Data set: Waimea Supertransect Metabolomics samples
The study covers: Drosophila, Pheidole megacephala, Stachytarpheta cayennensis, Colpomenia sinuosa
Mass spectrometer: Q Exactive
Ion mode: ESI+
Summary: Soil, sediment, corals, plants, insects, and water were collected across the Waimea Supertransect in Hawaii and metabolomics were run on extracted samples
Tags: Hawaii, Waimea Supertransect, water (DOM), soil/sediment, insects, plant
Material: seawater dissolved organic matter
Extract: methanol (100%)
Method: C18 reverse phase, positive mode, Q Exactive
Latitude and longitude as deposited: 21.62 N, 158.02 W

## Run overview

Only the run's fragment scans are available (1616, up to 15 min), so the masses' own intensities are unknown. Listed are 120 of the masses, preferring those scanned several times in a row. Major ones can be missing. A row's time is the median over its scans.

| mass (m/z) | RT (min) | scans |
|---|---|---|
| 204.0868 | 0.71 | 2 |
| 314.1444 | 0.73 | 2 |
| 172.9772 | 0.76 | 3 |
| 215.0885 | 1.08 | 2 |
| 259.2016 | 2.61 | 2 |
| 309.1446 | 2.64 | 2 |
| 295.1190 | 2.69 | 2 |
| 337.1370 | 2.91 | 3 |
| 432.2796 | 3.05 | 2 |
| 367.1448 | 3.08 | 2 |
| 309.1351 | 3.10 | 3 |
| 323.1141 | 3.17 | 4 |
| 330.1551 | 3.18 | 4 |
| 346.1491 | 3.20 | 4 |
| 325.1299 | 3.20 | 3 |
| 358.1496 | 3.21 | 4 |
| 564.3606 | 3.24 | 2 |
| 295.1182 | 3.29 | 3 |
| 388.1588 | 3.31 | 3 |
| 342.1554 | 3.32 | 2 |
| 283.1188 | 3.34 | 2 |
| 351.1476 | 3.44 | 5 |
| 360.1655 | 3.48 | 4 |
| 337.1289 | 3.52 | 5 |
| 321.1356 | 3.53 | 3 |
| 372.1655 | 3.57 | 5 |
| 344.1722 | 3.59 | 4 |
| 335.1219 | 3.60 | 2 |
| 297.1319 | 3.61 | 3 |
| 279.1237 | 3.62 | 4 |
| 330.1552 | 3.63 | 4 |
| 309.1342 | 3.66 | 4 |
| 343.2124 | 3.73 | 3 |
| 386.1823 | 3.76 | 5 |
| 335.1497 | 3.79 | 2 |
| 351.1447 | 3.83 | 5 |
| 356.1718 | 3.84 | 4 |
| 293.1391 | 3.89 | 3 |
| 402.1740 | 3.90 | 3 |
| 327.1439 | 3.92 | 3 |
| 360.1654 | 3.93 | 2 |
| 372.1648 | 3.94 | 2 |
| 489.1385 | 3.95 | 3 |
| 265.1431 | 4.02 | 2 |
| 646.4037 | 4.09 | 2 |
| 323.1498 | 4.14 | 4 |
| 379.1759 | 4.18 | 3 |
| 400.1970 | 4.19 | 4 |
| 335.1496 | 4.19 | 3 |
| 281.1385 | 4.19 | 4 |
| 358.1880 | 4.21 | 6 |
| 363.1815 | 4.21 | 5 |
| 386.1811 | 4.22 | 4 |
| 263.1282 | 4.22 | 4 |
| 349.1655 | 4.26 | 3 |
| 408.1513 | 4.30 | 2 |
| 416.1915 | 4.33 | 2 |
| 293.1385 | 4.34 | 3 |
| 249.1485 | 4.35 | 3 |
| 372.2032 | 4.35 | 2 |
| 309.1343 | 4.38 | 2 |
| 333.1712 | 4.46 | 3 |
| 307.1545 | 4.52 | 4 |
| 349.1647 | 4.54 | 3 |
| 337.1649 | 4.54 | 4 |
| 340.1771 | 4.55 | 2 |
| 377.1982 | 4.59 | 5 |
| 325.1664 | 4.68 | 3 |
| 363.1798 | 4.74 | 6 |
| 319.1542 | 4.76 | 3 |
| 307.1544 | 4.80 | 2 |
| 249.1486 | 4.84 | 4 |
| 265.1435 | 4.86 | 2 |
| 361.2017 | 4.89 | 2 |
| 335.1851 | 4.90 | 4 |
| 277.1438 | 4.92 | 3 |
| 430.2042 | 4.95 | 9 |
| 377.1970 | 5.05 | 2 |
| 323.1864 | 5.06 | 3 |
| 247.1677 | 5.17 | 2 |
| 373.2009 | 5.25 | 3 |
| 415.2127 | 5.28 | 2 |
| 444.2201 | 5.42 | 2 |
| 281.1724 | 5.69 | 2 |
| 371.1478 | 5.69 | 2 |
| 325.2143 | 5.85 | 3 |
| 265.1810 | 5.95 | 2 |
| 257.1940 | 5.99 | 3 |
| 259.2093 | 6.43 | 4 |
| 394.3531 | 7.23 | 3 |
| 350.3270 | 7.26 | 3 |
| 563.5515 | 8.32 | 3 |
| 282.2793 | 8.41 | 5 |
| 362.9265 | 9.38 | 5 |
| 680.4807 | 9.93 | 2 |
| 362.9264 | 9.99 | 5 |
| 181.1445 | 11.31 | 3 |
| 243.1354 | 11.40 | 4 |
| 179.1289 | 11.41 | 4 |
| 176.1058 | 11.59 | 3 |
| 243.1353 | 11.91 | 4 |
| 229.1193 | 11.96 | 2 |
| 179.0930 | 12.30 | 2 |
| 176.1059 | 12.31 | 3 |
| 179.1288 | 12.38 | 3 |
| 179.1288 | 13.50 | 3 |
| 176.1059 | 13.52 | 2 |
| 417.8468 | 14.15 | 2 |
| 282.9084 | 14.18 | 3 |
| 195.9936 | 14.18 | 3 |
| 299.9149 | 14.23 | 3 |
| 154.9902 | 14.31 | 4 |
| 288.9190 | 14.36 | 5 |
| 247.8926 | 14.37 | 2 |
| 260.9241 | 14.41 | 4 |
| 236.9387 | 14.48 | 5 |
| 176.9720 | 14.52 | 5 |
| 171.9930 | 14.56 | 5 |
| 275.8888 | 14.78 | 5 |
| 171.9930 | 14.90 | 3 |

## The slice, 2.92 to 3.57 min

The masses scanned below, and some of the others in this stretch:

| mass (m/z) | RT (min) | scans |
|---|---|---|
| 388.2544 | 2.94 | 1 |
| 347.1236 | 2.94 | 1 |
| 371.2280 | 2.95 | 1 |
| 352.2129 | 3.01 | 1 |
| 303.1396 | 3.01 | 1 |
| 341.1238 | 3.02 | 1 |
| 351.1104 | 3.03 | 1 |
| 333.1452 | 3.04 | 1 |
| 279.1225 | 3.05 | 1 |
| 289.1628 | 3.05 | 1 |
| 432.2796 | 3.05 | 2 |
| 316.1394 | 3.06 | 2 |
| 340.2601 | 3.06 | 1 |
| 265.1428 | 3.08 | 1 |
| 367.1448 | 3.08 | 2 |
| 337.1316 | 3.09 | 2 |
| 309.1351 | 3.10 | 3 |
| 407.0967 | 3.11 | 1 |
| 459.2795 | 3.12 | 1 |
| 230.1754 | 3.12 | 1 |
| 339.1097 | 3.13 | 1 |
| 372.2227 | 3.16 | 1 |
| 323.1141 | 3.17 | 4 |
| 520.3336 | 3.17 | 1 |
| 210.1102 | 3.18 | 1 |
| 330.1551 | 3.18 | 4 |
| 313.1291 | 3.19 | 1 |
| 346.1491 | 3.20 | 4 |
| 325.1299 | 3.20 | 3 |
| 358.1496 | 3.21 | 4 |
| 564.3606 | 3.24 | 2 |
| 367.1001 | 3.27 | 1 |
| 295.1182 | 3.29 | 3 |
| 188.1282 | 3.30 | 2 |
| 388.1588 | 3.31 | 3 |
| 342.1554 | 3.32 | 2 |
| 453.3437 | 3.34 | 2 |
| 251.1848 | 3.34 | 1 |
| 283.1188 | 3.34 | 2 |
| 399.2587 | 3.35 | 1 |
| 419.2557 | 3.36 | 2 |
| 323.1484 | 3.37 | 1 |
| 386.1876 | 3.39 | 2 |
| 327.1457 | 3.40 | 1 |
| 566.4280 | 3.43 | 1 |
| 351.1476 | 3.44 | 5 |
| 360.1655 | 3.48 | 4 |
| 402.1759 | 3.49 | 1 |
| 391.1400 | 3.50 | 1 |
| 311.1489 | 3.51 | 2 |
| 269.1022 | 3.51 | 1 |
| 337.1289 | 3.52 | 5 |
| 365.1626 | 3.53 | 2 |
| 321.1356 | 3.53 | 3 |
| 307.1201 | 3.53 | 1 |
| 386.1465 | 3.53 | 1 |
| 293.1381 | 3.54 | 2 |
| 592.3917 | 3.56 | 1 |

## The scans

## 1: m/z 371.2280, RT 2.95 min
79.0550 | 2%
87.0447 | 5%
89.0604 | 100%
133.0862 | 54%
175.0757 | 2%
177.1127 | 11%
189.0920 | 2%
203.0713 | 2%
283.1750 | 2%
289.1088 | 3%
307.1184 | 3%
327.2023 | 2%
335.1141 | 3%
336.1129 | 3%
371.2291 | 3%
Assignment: Likely Octaethylene glycol, OCCOCCOCCOCCOCCOCCOCCOCCO (C16H34O9, [M+H]+).
Peak assignments:
- 87.0447 C4H7O2+
- 89.0604 C4H9O2+ (piece *CCOCCO)
- 133.0862 C6H13O3+ (piece *CCOCCOCCO)
- 177.1127 C8H17O4+ (piece *CCOCCOCCOCCO)
- 371.2291 C16H35O9+ precursor
Structure candidates for C16H34O9 [M+H]+, most likely first:
- Octaethylene glycol, OCCOCCOCCOCCOCCOCCOCCOCCO: 0.88
- none of these: 0.12

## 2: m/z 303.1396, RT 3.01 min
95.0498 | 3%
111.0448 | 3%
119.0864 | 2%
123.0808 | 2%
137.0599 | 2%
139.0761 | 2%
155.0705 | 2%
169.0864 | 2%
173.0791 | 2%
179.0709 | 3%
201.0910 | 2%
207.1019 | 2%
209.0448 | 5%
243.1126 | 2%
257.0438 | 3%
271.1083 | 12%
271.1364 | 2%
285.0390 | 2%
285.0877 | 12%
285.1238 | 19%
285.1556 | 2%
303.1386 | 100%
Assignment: Fragments with one fitting formula: 119.0864 C9H11+, 111.0448 C6H7O2+, 95.0498 C6H7O+.

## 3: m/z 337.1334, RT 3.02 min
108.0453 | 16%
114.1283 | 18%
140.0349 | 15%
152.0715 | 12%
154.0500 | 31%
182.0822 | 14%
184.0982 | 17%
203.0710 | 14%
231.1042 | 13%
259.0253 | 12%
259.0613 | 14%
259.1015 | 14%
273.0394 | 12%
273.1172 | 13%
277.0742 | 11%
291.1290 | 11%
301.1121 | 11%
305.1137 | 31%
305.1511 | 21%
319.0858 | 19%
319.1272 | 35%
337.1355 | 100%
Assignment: Neutral losses: CH2O2 to 291.1290. Fragments with one fitting formula: 152.0715 C8H10NO2+, 140.0349 C6H6NO3+, 114.1283 C7H16N+, 108.0453 C6H6NO+.

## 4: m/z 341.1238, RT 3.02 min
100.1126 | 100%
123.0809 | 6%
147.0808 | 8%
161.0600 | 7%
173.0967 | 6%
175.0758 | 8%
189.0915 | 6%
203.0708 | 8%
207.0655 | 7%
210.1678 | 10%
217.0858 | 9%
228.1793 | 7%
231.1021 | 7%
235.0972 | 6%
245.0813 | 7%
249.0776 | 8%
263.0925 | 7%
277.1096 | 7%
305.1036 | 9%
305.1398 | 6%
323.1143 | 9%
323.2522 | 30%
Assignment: Likely calcium adduct ion: CaC13H26O6Na+.

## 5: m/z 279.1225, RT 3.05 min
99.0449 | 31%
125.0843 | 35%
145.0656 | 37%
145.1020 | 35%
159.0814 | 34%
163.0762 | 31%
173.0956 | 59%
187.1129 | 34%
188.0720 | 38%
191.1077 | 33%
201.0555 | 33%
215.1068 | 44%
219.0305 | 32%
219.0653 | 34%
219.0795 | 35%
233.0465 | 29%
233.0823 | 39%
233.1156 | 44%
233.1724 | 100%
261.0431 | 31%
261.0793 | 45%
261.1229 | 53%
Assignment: Likely formula C15H18O5 ([M+H]+, ion C15H19O5+).
Peak assignments:
- 99.0449 C5H7O2+
- 145.0656 C10H9O+
- 145.1020 C11H13+
- 159.0814 C11H11O+
- 163.0762 C10H11O2+
- 187.1129 C13H15O+ (C2H4O4 lost)
- 191.1077 C12H15O2+ (C3H4O3 lost)
- 201.0555 C12H9O3+
- 215.1068 C14H15O2+ (CH2O2 + H2O lost)
- 219.0653 C12H11O4+ (C3H8O lost)
- 233.0823 C13H13O4+ (C2H6O lost)

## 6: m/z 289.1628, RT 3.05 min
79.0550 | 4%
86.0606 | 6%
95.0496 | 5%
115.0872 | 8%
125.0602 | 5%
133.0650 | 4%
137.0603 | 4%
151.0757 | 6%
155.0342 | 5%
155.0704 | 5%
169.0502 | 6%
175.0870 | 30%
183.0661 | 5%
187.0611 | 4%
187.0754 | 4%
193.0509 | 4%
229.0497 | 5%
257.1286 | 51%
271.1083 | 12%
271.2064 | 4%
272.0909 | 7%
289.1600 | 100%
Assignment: Fragments with one fitting formula: 115.0872 C5H11N2O+, 95.0496 C6H7O+, 86.0606 C4H8NO+, 79.0550 C6H7+.

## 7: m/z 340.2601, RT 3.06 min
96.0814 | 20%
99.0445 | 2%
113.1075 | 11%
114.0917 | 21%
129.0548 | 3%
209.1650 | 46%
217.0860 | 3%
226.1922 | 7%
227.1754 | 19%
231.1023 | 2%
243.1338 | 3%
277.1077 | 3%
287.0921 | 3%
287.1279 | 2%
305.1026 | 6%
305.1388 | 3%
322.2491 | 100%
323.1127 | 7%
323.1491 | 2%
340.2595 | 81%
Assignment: Tentatively O=C1CCCCCNC(=O)CCCCCNC(=O)CCCCCN1 (C18H33N3O3, [M+H]+). Class: Lactams.
Peak assignments:
- 96.0814 C6H10N+
- 113.1075 C6H13N2+
- 114.0917 C6H12NO+
- 209.1650 C12H21N2O+
- 226.1922 C12H24N3O+
- 227.1754 C12H23N2O2+
- 322.2491 C18H32N3O2+ (H2O lost)
- 340.2595 C18H34N3O3+ precursor
Structure candidates, most likely first:
- O=C1CCCCCNC(=O)CCCCCNC(=O)CCCCCN1 as [M+H]+: 0.67
- 6-[6-(6-aminohexanoylamino)hexanoylamino]hexanoic acid, NCCCCCC(=O)NCCCCCC(=O)NCCCCCC(=O)O as [M+H-H2O]+: 0.03
- none of these: 0.30

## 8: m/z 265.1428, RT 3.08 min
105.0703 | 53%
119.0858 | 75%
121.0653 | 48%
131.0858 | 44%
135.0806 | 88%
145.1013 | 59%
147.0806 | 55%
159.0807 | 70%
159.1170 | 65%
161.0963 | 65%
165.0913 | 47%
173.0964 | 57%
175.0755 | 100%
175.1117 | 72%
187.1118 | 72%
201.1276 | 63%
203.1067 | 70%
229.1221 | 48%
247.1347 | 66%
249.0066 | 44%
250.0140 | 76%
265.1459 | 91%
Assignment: The ion is C15H21O4+. A better scan would help confirm this.
Peak assignments:
- 105.0703 C8H9+
- 119.0858 C9H11+
- 121.0653 C8H9O+
- 131.0858 C10H11+
- 135.0806 C9H11O+
- 145.1013 C11H13+
- 147.0806 C10H11O+
- 159.0807 C11H11O+
- 159.1170 C12H15+
- 161.0963 C11H13O+
- 165.0913 C10H13O2+
- 173.0964 C12H13O+ (C3H8O3 lost)
- 175.0755 C11H11O2+ (C4H10O2 lost)
- 175.1117 C12H15O+ (C3H6O3 lost)
- 187.1118 C13H15O+ (C2H6O3 lost)
- 201.1276 C14H17O+ (CH2O2 + H2O lost)
- 203.1067 C13H15O2+ (C2H6O2 lost)
- 247.1347 C15H19O3+ (H2O lost)
- 265.1459 C15H21O4+ precursor

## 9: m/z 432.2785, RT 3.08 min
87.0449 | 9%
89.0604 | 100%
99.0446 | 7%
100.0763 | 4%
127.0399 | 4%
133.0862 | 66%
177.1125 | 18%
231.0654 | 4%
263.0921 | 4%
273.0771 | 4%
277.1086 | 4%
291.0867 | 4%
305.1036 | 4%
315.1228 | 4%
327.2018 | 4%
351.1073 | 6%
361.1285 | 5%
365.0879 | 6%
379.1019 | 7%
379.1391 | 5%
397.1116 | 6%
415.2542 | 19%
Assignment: Likely Nonaethylene glycol, OCCOCCOCCOCCOCCOCCOCCOCCOCCO (C18H38O10, [M+NH4]+).
Peak assignments:
- 87.0449 C4H7O2+
- 89.0604 C4H9O2+ (piece *CCOCCO)
- 99.0446 C5H7O2+
- 133.0862 C6H13O3+ (piece *CCOCCOCCO)
- 177.1125 C8H17O4+ (piece *CCOCCOCCOCCO)
- 415.2542 C18H39O10+ (NH3 lost)
Structure candidates for C18H38O10 [M+NH4]+, most likely first:
- Nonaethylene glycol, OCCOCCOCCOCCOCCOCCOCCOCCOCCO: 0.83
- none of these: 0.17

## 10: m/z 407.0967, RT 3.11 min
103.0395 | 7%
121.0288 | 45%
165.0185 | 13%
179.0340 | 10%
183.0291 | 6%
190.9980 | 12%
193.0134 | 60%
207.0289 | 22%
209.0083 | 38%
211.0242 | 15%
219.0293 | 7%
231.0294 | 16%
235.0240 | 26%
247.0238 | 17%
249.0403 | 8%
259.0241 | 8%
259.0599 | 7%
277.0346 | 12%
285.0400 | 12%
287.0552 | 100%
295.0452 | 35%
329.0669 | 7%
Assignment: Reads as metal adduct ion.

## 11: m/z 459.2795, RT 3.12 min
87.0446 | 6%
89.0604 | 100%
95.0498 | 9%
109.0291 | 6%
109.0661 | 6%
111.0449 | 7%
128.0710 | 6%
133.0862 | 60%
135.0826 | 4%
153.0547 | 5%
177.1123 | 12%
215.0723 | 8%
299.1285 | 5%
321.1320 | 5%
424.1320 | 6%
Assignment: Likely decaethylene glycol, OCCOCCOCCOCCOCCOCCOCCOCCOCCOCCO (C20H42O11, [M+H]+). Class: Organooxygen compounds.
Peak assignments:
- 87.0446 C4H7O2+
- 89.0604 C4H9O2+ (piece *CCOCCO)
- 95.0498 C6H7O+
- 109.0291 C6H5O2+
- 109.0661 C7H9O+
- 111.0449 C6H7O2+
- 133.0862 C6H13O3+ (piece *CCOCCOCCO)
- 153.0547 C8H9O3+
- 177.1123 C8H17O4+ (piece *CCOCCOCCOCCO)
- 215.0723 C13H11O3+
Structure candidates for C20H42O11 [M+H]+, most likely first:
- decaethylene glycol, OCCOCCOCCOCCOCCOCCOCCOCCOCCOCCO: 0.88
- none of these: 0.12

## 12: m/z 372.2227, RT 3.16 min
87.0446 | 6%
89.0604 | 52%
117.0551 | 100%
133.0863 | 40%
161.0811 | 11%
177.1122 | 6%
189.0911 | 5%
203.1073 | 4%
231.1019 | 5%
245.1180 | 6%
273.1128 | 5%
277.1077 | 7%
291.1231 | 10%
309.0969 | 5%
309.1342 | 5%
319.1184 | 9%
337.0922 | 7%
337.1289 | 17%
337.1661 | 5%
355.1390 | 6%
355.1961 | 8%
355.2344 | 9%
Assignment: [M+NH4]+ of C15H30O9; a weak lead is COC(=O)COCCOCCOCCOCCOCCOCCO or something close to it.
Peak assignments:
- 87.0446 C4H7O2+
- 89.0604 C4H9O2+
- 117.0551 C5H9O3+
- 133.0863 C6H13O3+
- 161.0811 C7H13O4+
- 177.1122 C8H17O4+
- 189.0911 C12H13O2+
- 203.1073 C13H15O2+
- 355.1961 C15H31O9+ (NH3 lost)
Structure candidates for C15H30O9 [M+NH4]+, most likely first:
- COC(=O)COCCOCCOCCOCCOCCOCCO: 0.17
- O=C(O)CCOCCOCCOCCOCCOCCOCCO: 0.04
- none of these: 0.79

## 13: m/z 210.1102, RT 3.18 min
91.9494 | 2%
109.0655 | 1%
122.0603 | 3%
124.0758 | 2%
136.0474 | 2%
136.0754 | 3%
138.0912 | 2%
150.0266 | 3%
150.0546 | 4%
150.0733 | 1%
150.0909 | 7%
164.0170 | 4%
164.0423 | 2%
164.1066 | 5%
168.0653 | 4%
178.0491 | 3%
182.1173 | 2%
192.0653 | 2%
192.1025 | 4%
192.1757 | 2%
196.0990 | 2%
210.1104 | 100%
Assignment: The ion is C9H17NNaO3+. Another ion of the same compound would help confirm this.

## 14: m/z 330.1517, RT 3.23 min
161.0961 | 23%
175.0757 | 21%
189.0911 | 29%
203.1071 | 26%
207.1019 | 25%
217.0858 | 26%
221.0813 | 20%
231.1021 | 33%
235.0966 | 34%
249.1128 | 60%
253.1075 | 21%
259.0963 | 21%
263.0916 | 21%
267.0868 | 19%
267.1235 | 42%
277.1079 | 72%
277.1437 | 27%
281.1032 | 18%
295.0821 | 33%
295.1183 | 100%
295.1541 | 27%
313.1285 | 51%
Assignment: No confident match or formula.

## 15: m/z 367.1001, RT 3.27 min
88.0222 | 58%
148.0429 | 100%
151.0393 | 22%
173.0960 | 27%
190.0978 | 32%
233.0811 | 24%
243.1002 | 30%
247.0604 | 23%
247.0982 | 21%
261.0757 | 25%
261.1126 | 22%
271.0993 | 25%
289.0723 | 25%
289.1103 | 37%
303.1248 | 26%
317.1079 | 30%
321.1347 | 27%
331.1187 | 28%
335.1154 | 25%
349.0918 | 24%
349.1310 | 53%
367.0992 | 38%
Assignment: Ion formula probably C15H20NaO9+. Another ion of the same compound would help confirm this.

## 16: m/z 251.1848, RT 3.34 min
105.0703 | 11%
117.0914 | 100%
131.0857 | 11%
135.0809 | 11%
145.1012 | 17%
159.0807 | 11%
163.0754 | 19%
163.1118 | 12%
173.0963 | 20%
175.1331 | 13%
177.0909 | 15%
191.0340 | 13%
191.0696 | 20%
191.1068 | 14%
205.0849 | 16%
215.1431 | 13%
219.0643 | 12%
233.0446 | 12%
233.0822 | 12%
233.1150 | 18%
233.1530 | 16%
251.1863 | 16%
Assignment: The ion is C12H27O5+. A better scan would help confirm this.

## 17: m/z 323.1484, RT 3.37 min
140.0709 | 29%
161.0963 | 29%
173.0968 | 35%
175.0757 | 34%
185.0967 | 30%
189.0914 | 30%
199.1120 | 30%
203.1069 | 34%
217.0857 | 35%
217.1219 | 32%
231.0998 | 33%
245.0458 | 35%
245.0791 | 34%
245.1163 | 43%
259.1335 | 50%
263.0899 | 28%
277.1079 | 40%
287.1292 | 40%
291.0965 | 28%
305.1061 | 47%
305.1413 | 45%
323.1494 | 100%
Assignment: Reads as metal adduct ion.

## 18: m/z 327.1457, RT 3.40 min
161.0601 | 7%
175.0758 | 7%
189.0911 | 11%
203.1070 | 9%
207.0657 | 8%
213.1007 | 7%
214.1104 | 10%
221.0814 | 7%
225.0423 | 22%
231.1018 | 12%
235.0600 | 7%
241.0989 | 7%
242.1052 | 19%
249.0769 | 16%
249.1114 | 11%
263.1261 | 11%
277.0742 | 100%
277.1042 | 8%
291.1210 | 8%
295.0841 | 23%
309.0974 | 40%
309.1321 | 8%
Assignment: The ion is C16H23O7+. A better scan would help confirm this. Much of the strong signal is not assigned to this ion.

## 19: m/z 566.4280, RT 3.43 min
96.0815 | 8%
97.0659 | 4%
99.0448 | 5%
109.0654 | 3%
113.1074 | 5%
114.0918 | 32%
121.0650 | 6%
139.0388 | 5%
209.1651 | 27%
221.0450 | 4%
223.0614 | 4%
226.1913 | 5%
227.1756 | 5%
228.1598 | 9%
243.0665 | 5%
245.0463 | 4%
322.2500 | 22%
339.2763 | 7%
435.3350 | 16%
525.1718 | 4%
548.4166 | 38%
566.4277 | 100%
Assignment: Ion formula probably C30H56N5O5+.
Peak assignments:
- 96.0815 C6H10N+
- 97.0659 C6H9O+
- 99.0448 C5H7O2+
- 109.0654 C7H9O+
- 113.1074 C6H13N2+
- 114.0918 C6H12NO+
- 121.0650 C8H9O+
- 139.0388 C7H7O3+
- 209.1651 C12H21N2O+
- 221.0450 C11H9O5+
- 226.1913 C12H24N3O+
- 227.1756 C12H23N2O2+
- 228.1598 C12H22NO3+
- 322.2500 C18H32N3O2+
- 339.2763 C18H35N4O2+
- 435.3350 C24H43N4O3+
- 566.4277 C30H56N5O5+ precursor

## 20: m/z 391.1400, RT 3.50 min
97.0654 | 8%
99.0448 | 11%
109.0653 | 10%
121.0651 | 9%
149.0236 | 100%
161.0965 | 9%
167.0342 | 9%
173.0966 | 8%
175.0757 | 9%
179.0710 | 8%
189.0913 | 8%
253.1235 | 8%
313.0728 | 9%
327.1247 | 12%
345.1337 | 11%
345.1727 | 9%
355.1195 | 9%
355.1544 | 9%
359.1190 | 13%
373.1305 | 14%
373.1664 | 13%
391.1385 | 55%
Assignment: Ion formula probably C20H23O8+. A better scan would help confirm this.
Peak assignments:
- 97.0654 C6H9O+
- 99.0448 C5H7O2+
- 109.0653 C7H9O+
- 121.0651 C8H9O+
- 149.0236 C8H5O3+
- 161.0965 C11H13O+
- 167.0342 C8H7O4+
- 173.0966 C12H13O+
- 175.0757 C11H11O2+
- 179.0710 C10H11O3+
- 189.0913 C12H13O2+
- 253.1235 C17H17O2+
- 313.0728 C17H13O6+
- 327.1247 C19H19O5+ (CH2O2 + H2O lost)
- 345.1337 C19H21O6+ (CH2O2 lost)
- 355.1195 C20H19O6+ (2 H2O lost)
- 373.1305 C20H21O7+ (H2O lost)
- 391.1385 C20H23O8+ precursor
Structure candidates for C20H22O8 [M+H]+, most likely first:
- Cordyanhydride A, CCC=CC1=C(CC(CC)CC2=C(CCC(=O)O)C(=O)OC2=O)C(=O)OC1=O: 0.10
- none of these: 0.90

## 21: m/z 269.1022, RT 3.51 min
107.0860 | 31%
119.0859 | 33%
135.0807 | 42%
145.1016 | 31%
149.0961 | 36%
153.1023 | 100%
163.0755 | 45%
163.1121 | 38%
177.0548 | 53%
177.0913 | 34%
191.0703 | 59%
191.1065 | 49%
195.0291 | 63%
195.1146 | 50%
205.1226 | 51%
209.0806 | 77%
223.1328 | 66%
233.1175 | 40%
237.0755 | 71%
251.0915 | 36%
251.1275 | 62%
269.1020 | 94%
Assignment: The ion is C13H17O6+.
Peak assignments:
- 107.0860 C8H11+
- 119.0859 C9H11+
- 135.0807 C9H11O+
- 145.1016 C11H13+
- 149.0961 C10H13O+
- 163.0755 C10H11O2+
- 163.1121 C11H15O+
- 177.0548 C10H9O3+ (C3H8O3 lost)
- 177.0913 C11H13O2+ (C2H4O4 lost)
- 191.0703 C11H11O3+ (C2H6O3 lost)
- 195.0291 C9H7O5+ (C4H10O lost)
- 251.0915 C13H15O5+ (H2O lost)
- 269.1020 C13H17O6+ precursor

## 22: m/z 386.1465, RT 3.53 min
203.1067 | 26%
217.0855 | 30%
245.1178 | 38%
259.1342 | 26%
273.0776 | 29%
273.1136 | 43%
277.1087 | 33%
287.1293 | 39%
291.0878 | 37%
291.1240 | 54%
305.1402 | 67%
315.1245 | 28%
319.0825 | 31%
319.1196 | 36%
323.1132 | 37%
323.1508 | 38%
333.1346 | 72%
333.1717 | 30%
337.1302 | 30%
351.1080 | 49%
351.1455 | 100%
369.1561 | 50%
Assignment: Likely formula C17H20O9 ([M+NH4]+, ion C17H24NO9+).
Peak assignments:
- 203.1067 C13H15O2+
- 245.1178 C15H17O3+
- 259.1342 C16H19O3+
- 273.0776 C15H13O5+
- 273.1136 C16H17O4+
- 277.1087 C15H17O5+
- 291.0878 C15H15O6+
- 291.1240 C16H19O5+ (CH5NO4 lost)
- 319.0825 C16H15O7+
- 323.1132 C16H19O7+ (CH5NO2 lost)
- 351.1080 C17H19O8+ (H2O + NH3 lost)

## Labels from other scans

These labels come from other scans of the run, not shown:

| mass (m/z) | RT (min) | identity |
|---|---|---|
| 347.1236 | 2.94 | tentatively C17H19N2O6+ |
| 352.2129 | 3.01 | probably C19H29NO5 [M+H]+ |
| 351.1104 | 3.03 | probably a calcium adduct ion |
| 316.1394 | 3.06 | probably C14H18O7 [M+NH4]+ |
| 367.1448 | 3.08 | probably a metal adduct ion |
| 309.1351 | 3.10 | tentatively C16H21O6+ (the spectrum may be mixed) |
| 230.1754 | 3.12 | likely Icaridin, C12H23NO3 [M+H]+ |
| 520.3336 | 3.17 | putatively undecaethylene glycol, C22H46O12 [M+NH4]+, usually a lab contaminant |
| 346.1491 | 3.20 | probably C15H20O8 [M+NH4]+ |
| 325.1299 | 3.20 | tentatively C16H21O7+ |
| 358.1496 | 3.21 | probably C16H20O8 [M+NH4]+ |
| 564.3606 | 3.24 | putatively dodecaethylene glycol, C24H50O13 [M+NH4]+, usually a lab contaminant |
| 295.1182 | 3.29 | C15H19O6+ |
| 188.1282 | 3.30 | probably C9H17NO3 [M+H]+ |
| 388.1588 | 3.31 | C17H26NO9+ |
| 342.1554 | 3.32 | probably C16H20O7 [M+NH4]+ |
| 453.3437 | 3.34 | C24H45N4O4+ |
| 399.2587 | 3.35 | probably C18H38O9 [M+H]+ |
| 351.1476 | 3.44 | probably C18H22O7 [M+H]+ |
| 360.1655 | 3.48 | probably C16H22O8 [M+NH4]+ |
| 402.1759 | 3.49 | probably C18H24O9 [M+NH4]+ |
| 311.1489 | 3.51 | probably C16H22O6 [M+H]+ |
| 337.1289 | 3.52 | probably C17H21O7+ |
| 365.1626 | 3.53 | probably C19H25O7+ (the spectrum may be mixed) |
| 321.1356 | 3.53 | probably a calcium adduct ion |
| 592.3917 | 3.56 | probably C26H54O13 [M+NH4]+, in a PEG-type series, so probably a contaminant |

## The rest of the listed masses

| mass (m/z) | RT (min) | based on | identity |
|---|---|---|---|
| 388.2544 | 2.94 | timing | probably [M+NH4]+ of the molecule that gives 371.2280 (likely Octaethylene glycol), usually a lab contaminant |
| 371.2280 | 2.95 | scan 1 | likely Octaethylene glycol, C16H34O9 [M+H]+, usually a lab contaminant |
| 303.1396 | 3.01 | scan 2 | unknown |
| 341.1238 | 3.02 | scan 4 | probably a calcium adduct ion |
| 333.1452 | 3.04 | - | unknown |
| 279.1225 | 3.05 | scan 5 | probably C15H18O5 [M+H]+ |
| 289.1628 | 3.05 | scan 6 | unknown |
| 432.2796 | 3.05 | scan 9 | likely Nonaethylene glycol, C18H38O10 [M+NH4]+, usually a lab contaminant |
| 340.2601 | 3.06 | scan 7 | tentatively O=C1CCCCCNC(=O)CCCCCNC(=O)CCCCCN1, C18H33N3O3 [M+H]+, usually a lab contaminant |
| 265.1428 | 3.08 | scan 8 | probably C15H21O4+ |
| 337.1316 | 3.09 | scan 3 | unknown |
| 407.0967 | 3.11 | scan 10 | probably a metal adduct ion |
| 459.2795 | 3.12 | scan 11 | likely decaethylene glycol, C20H42O11 [M+H]+, usually a lab contaminant |
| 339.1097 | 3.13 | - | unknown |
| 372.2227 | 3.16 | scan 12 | tentatively COC(=O)COCCOCCOCCOCCOCCOCCO or an isomer, C15H30O9 [M+NH4]+, usually a lab contaminant |
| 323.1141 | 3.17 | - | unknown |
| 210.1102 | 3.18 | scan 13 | probably C9H17NNaO3+ |
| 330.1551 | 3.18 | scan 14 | unknown |
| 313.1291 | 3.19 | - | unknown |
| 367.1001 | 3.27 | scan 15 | tentatively C15H20NaO9+ |
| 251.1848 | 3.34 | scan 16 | probably C12H27O5+ |
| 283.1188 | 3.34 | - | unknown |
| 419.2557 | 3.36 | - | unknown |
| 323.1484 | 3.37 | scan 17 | probably a metal adduct ion |
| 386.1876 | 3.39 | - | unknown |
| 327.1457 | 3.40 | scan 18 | probably C16H23O7+ (the spectrum may be mixed) |
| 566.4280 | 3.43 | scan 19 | tentatively C30H56N5O5+ |
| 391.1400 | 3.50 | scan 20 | tentatively C20H23O8+ |
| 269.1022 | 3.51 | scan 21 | C13H17O6+ |
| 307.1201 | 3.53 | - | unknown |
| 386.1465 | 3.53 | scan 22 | probably C17H20O9 [M+NH4]+ |
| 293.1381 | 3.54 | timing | probably [M+H-H2O]+ of the molecule that gives 311.1489 (C16H22O6) |

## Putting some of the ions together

- At 2.95 min, 2 masses probably come from one molecule, likely Octaethylene glycol (C16H34O9), usually a lab contaminant: 371.2280 [M+H]+ and 388.2544 [M+NH4]+.
- At 3.51 min, 2 masses probably come from one molecule, C16H22O6: 311.1489 [M+H]+ and 293.1381 [M+H-H2O]+.